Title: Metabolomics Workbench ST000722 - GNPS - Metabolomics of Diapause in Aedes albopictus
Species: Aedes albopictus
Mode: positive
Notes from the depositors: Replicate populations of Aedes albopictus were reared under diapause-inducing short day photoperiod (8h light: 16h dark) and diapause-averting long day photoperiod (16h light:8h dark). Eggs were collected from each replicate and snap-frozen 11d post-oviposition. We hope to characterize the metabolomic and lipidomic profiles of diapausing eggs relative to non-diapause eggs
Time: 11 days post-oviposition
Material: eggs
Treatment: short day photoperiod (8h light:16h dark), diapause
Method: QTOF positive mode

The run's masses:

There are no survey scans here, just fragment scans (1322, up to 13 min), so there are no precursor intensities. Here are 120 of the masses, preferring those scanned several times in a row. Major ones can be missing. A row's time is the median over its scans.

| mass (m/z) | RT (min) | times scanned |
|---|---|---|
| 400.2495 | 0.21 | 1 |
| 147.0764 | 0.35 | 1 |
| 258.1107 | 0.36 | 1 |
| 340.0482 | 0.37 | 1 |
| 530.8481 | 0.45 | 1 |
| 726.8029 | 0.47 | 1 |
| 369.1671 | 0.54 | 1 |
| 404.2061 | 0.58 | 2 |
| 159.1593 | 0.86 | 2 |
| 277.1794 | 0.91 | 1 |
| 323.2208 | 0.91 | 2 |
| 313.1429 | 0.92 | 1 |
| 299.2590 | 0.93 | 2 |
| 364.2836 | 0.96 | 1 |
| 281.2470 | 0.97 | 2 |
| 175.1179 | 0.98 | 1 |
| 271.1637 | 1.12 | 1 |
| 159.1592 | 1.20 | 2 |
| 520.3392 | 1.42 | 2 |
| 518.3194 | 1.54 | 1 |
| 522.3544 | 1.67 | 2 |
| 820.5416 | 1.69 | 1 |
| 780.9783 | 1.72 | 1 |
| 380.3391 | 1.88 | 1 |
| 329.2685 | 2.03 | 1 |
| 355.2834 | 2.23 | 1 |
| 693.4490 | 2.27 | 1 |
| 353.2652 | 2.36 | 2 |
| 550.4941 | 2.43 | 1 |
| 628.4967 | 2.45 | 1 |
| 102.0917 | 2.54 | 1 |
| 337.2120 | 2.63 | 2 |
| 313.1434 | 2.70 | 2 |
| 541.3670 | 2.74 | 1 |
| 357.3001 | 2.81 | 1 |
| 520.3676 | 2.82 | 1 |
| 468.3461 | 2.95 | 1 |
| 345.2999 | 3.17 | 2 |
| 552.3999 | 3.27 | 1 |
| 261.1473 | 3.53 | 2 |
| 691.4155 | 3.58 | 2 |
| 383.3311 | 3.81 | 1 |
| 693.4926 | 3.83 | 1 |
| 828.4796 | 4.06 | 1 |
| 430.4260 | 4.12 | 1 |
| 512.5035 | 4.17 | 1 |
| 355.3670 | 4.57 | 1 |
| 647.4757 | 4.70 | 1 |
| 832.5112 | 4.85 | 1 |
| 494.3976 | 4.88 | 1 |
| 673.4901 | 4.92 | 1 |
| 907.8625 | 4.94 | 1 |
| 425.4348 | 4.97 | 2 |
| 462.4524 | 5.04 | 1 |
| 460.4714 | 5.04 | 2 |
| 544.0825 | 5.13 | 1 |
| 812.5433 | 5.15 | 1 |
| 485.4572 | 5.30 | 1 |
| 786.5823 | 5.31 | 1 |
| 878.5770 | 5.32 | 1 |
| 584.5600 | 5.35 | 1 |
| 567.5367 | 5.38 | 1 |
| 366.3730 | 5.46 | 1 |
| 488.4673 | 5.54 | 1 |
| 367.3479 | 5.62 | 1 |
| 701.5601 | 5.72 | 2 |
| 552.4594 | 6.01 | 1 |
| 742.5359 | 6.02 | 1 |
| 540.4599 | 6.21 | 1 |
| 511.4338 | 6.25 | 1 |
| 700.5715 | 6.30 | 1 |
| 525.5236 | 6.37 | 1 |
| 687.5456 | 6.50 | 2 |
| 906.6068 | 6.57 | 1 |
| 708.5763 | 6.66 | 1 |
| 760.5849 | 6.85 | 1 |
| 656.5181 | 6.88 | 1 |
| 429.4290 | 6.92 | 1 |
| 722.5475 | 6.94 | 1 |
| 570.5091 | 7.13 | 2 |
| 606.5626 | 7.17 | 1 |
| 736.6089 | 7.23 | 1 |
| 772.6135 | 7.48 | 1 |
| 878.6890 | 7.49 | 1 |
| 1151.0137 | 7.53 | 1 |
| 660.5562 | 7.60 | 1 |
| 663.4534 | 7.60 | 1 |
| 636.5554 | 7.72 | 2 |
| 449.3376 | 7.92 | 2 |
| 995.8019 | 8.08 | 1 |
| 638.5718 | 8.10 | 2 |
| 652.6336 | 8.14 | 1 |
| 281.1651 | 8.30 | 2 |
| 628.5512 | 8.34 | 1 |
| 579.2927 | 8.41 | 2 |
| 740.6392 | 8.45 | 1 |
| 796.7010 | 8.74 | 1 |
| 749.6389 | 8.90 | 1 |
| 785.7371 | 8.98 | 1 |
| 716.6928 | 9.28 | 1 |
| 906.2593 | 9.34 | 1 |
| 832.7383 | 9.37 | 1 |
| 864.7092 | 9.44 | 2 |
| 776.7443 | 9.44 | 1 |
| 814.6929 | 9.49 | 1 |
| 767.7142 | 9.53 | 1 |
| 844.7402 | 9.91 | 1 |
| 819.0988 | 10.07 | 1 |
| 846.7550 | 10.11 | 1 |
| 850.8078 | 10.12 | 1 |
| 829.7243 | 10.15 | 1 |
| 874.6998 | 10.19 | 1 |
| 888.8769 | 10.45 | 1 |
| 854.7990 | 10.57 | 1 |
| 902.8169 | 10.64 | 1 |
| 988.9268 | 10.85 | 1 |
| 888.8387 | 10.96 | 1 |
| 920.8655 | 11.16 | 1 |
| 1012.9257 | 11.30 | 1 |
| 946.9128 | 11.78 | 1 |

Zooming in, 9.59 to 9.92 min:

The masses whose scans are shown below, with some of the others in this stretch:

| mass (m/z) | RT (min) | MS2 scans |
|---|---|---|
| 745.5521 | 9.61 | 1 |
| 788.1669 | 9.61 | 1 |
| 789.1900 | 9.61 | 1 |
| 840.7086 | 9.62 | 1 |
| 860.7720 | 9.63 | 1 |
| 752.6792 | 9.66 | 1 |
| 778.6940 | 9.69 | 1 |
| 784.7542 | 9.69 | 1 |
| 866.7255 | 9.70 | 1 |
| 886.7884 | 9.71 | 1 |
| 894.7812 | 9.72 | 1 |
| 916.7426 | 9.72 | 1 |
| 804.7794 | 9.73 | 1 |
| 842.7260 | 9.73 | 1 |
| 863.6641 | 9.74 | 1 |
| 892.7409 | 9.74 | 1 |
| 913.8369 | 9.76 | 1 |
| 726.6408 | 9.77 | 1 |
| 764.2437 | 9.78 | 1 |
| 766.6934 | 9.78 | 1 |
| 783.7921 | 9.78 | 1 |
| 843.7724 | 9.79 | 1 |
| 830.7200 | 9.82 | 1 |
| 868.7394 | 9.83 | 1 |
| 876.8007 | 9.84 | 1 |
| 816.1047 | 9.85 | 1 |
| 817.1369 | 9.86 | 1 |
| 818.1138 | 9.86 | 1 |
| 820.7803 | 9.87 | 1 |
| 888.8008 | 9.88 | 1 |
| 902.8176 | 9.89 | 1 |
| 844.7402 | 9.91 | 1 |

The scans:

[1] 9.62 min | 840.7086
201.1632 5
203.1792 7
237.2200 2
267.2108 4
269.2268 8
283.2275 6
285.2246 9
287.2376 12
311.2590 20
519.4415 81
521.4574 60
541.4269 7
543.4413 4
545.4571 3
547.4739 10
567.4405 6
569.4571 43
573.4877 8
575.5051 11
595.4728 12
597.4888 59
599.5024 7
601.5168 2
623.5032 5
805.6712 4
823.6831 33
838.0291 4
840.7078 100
[M+NH4]+ of TG 50:6, C53H90O6 (rule-based lipid annotation).
Peaks:
840.7078 precursor
823.6831 C53H91O6+ (NH3 lost)
805.6712 C53H89O5+ (H2O + NH3 lost)
623.5032 C41H67O4+
599.5024 C39H67O4+
597.4888 C39H65O4+
595.4728 C39H63O4+
573.4877 C37H65O4+
569.4571 C37H61O4+
567.4405 C37H59O4+
543.4413 C35H59O4+
541.4269 C35H57O4+
521.4574 C33H61O4+
519.4415 C33H59O4+
311.2590 C19H35O3+
287.2376 C20H31O+
283.2275 C17H31O3+
269.2268 C20H29+
267.2108 C20H27+
203.1792 C15H23+
201.1632 C15H21+

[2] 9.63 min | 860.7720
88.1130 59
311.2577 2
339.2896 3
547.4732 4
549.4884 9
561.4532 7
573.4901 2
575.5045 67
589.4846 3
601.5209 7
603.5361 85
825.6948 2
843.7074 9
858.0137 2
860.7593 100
The ion is C54H102NO6+. Class: Glycerolipids.
Peaks:
860.7593 precursor
603.5361 C39H71O4+
601.5209 C39H69O4+
575.5045 C37H67O4+
561.4532 C35H61O5+
549.4884 C35H65O4+
547.4732 C35H63O4+

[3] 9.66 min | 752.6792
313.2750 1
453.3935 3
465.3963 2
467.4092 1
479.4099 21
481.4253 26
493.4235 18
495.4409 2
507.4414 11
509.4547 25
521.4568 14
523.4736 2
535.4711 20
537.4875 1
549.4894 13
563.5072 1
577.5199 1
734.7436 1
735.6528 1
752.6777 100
[M+NH4]+ of TG 43:1, C46H86O6 (rule-based lipid annotation).
Peaks:
752.6777 precursor
549.4894 C35H65O4+
537.4875 C34H65O4+
535.4711 C34H63O4+
523.4736 C33H63O4+
521.4568 C33H61O4+
509.4547 C32H61O4+
507.4414 C32H59O4+
495.4409 C31H59O4+
493.4235 C31H57O4+
481.4253 C30H57O4+
479.4099 C30H55O4+
453.3935 C28H53O4+

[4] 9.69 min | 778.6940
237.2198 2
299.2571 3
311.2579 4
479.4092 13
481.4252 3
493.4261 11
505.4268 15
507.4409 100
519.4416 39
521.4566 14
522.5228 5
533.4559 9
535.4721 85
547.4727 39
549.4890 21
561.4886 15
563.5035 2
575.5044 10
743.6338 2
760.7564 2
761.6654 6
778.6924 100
Lipid: TG 45:2 (C48H88O6, [M+NH4]+). Only the total of carbons and double bonds is known.
Peaks:
778.6924 precursor
761.6654 C48H89O6+ (NH3 lost)
575.5044 C37H67O4+
561.4886 C36H65O4+
549.4890 C35H65O4+
547.4727 C35H63O4+
535.4721 C34H63O4+
533.4559 C34H61O4+
522.5228 C34H68NO2+
521.4566 C33H61O4+
519.4416 C33H59O4+
507.4409 C32H59O4+
505.4268 C32H57O4+
493.4261 C31H57O4+
479.4092 C30H55O4+

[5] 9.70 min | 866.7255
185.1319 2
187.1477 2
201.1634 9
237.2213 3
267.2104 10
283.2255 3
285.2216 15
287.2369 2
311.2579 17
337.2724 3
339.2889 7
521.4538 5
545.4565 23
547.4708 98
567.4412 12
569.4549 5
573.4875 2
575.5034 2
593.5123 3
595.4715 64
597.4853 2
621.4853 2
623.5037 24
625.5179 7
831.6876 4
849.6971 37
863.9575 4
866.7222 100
triacylglycerol; TG 52:7; C55H92O6; [M+NH4]+. Sum composition; the individual chains are not resolved.
Peaks:
866.7222 precursor
849.6971 C55H93O6+ (NH3 lost)
625.5179 C41H69O4+
623.5037 C41H67O4+
595.4715 C39H63O4+
569.4549 C37H61O4+
567.4412 C37H59O4+
547.4708 C35H63O4+
545.4565 C35H61O4+
521.4538 C33H61O4+
339.2889 C21H39O3+
311.2579 C19H35O3+
285.2216 C20H29O+
267.2104 C20H27+
201.1634 C15H21+

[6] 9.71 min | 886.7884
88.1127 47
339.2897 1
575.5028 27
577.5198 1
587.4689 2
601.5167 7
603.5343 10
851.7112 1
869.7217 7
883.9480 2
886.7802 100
The ion is C56H104NO6+. Class: Glycerolipids.
Peaks:
886.7802 precursor
603.5343 C39H71O4+
601.5167 C39H69O4+
587.4689 C37H63O5+
575.5028 C37H67O4+

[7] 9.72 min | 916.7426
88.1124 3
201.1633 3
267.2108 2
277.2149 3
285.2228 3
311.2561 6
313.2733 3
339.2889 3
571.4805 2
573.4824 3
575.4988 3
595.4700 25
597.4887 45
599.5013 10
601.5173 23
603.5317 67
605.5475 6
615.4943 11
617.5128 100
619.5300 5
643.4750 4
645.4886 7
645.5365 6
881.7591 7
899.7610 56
triacylglycerol; TG 56:10; C59H94O6; [M+NH4]+. Sum composition; the individual chains are not resolved.
Peaks:
645.4886 C43H65O4+
643.4750 C43H63O4+
619.5300 C39H71O5+
617.5128 C39H69O5+
615.4943 C39H67O5+
605.5475 C39H73O4+
603.5317 C39H71O4+
601.5173 C39H69O4+
599.5013 C39H67O4+
597.4887 C39H65O4+
595.4700 C39H63O4+
311.2561 C19H35O3+

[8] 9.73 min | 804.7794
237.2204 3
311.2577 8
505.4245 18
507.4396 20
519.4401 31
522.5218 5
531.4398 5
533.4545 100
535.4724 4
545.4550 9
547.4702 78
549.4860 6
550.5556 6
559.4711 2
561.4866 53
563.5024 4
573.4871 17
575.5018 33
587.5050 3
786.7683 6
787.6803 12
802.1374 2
Best ion formula, uncertain: C52H102NO4+. Much of the strong signal is not assigned to this ion.

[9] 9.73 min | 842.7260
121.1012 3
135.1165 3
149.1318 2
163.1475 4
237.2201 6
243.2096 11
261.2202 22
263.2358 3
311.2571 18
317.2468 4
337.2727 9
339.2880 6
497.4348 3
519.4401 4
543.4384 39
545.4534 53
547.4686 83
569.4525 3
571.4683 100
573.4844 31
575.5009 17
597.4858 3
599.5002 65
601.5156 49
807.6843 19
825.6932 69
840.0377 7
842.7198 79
triacylglycerol; TG 50:5; C53H92O6; [M+NH4]+.
Peaks:
842.7198 precursor
825.6932 C53H93O6+ (NH3 lost)
807.6843 C53H91O5+ (H2O + NH3 lost)
601.5156 C39H69O4+
599.5002 C39H67O4+
575.5009 C37H67O4+
573.4844 C37H65O4+
571.4683 C37H63O4+
547.4686 C35H63O4+
545.4534 C35H61O4+
543.4384 C35H59O4+
339.2880 C21H39O3+
337.2727 C21H37O3+
317.2468 C21H33O2+
311.2571 C19H35O3+
261.2202 C18H29O+
243.2096 C18H27+
237.2201 C16H29O+

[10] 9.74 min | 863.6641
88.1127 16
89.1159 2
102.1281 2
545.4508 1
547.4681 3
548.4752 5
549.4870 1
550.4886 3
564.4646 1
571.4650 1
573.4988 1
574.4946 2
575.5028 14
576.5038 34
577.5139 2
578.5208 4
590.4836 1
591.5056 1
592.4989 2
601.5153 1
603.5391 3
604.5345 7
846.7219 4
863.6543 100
Fragments with one fitting formula: 102.1281 C6H16N+, 88.1127 C5H14N+.

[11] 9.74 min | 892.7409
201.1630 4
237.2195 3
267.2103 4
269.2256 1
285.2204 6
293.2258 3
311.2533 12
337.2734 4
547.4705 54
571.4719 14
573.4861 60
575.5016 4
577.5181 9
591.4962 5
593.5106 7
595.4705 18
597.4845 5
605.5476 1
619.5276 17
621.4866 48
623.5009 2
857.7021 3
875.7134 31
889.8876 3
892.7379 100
Lipid: TG 54:8 (C57H94O6, [M+NH4]+). Only the total of carbons and double bonds is known.
Peaks:
892.7379 precursor
875.7134 C57H95O6+ (NH3 lost)
857.7021 C57H93O5+ (H2O + NH3 lost)
621.4866 C41H65O4+
619.5276 C39H71O5+
597.4845 C39H65O4+
595.4705 C39H63O4+
593.5106 C37H69O5+
591.4962 C37H67O5+
577.5181 C37H69O4+
575.5016 C37H67O4+
573.4861 C37H65O4+
571.4719 C37H63O4+
547.4705 C35H63O4+
337.2734 C21H37O3+
293.2258 C22H29+
285.2204 C20H29O+
267.2103 C20H27+
237.2195 C16H29O+
201.1630 C15H21+

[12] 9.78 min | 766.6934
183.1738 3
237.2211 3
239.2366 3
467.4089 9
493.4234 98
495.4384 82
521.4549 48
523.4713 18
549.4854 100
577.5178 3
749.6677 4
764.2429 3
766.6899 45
Level 3: TG 44:1 | C47H88O6 | [M+NH4]+.
Peaks:
766.6899 precursor
749.6677 C47H89O6+ (NH3 lost)
549.4854 C35H65O4+
523.4713 C33H63O4+
521.4549 C33H61O4+
495.4384 C31H59O4+
493.4234 C31H57O4+
467.4089 C29H55O4+

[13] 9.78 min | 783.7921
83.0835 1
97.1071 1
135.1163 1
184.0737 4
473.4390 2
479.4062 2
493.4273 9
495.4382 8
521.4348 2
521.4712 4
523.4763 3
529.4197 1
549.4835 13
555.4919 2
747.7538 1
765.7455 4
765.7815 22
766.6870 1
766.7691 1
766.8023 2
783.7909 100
Neutral losses: H2O to 765.7815. Fragments with one fitting formula: 135.1163 C10H15+.

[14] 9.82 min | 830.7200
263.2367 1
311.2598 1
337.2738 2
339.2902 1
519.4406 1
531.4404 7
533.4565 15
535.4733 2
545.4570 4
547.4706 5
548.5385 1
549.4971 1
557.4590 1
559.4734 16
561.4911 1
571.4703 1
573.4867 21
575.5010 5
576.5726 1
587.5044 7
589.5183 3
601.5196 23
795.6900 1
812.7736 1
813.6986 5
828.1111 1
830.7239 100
Lipid: TG 49:4 (C52H92O6, [M+NH4]+).
Peaks:
830.7239 precursor
813.6986 C52H93O6+ (NH3 lost)
601.5196 C39H69O4+
589.5183 C38H69O4+
587.5044 C38H67O4+
575.5010 C37H67O4+
573.4867 C37H65O4+
571.4703 C37H63O4+
559.4734 C36H63O4+
547.4706 C35H63O4+
545.4570 C35H61O4+
535.4733 C34H63O4+
533.4565 C34H61O4+
531.4404 C34H59O4+
339.2902 C21H39O3+
337.2738 C21H37O3+
263.2367 C18H31O+

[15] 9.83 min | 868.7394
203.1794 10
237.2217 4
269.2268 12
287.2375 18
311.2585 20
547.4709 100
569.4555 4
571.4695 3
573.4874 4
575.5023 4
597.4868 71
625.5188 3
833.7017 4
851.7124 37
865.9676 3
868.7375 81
Level 3: TG 52:6 | C55H94O6 | [M+NH4]+.
Peaks:
868.7375 precursor
851.7124 C55H95O6+ (NH3 lost)
833.7017 C55H93O5+ (H2O + NH3 lost)
597.4868 C39H65O4+
575.5023 C37H67O4+
569.4555 C37H61O4+
547.4709 C35H63O4+
311.2585 C19H35O3+
287.2375 C20H31O+
269.2268 C20H29+
237.2217 C16H29O+
203.1794 C15H23+

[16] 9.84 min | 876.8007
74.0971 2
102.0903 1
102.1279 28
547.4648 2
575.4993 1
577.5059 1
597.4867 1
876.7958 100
Best ion formula, uncertain: C55H106NO6+. Class: Glycerolipids.

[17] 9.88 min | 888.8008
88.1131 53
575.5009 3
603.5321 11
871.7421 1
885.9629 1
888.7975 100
The ion is C56H106NO6+.

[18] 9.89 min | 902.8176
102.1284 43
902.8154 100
The ion is C57H108NO6+. Class: Glycerolipids.

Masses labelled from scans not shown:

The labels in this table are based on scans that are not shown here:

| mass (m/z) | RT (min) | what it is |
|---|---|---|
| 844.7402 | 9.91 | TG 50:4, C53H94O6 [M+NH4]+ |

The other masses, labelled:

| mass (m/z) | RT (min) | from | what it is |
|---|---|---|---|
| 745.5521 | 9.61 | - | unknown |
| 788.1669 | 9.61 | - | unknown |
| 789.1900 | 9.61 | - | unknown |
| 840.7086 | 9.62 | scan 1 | TG 50:6, C53H90O6 [M+NH4]+ |
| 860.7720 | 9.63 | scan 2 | C54H102NO6+ |
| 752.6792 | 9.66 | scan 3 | TG 43:1, C46H86O6 [M+NH4]+ |
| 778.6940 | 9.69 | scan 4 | TG 45:2, C48H88O6 [M+NH4]+ |
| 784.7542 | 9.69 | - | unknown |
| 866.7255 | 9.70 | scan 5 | TG 52:7, C55H92O6 [M+NH4]+ |
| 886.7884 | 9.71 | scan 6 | C56H104NO6+ |
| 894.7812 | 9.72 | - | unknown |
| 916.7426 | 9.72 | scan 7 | TG 56:10, C59H94O6 [M+NH4]+ |
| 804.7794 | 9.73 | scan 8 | tentatively C52H102NO4+ (the spectrum may be mixed) |
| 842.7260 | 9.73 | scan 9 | TG 50:5, C53H92O6 [M+NH4]+ |
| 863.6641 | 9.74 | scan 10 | unknown |
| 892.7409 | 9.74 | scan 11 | TG 54:8, C57H94O6 [M+NH4]+ |
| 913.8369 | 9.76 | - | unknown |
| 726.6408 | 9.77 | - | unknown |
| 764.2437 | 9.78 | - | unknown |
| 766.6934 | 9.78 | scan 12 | TG 44:1, C47H88O6 [M+NH4]+ |
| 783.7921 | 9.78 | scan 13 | unknown |
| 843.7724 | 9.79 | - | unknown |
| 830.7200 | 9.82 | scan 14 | TG 49:4, C52H92O6 [M+NH4]+ |
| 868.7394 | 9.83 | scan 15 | TG 52:6, C55H94O6 [M+NH4]+ |
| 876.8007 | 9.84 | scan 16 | tentatively C55H106NO6+ |
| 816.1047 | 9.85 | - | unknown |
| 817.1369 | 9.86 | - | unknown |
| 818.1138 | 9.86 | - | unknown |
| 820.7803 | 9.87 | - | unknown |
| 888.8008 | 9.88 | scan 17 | probably C56H106NO6+ |
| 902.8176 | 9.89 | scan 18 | C57H108NO6+ |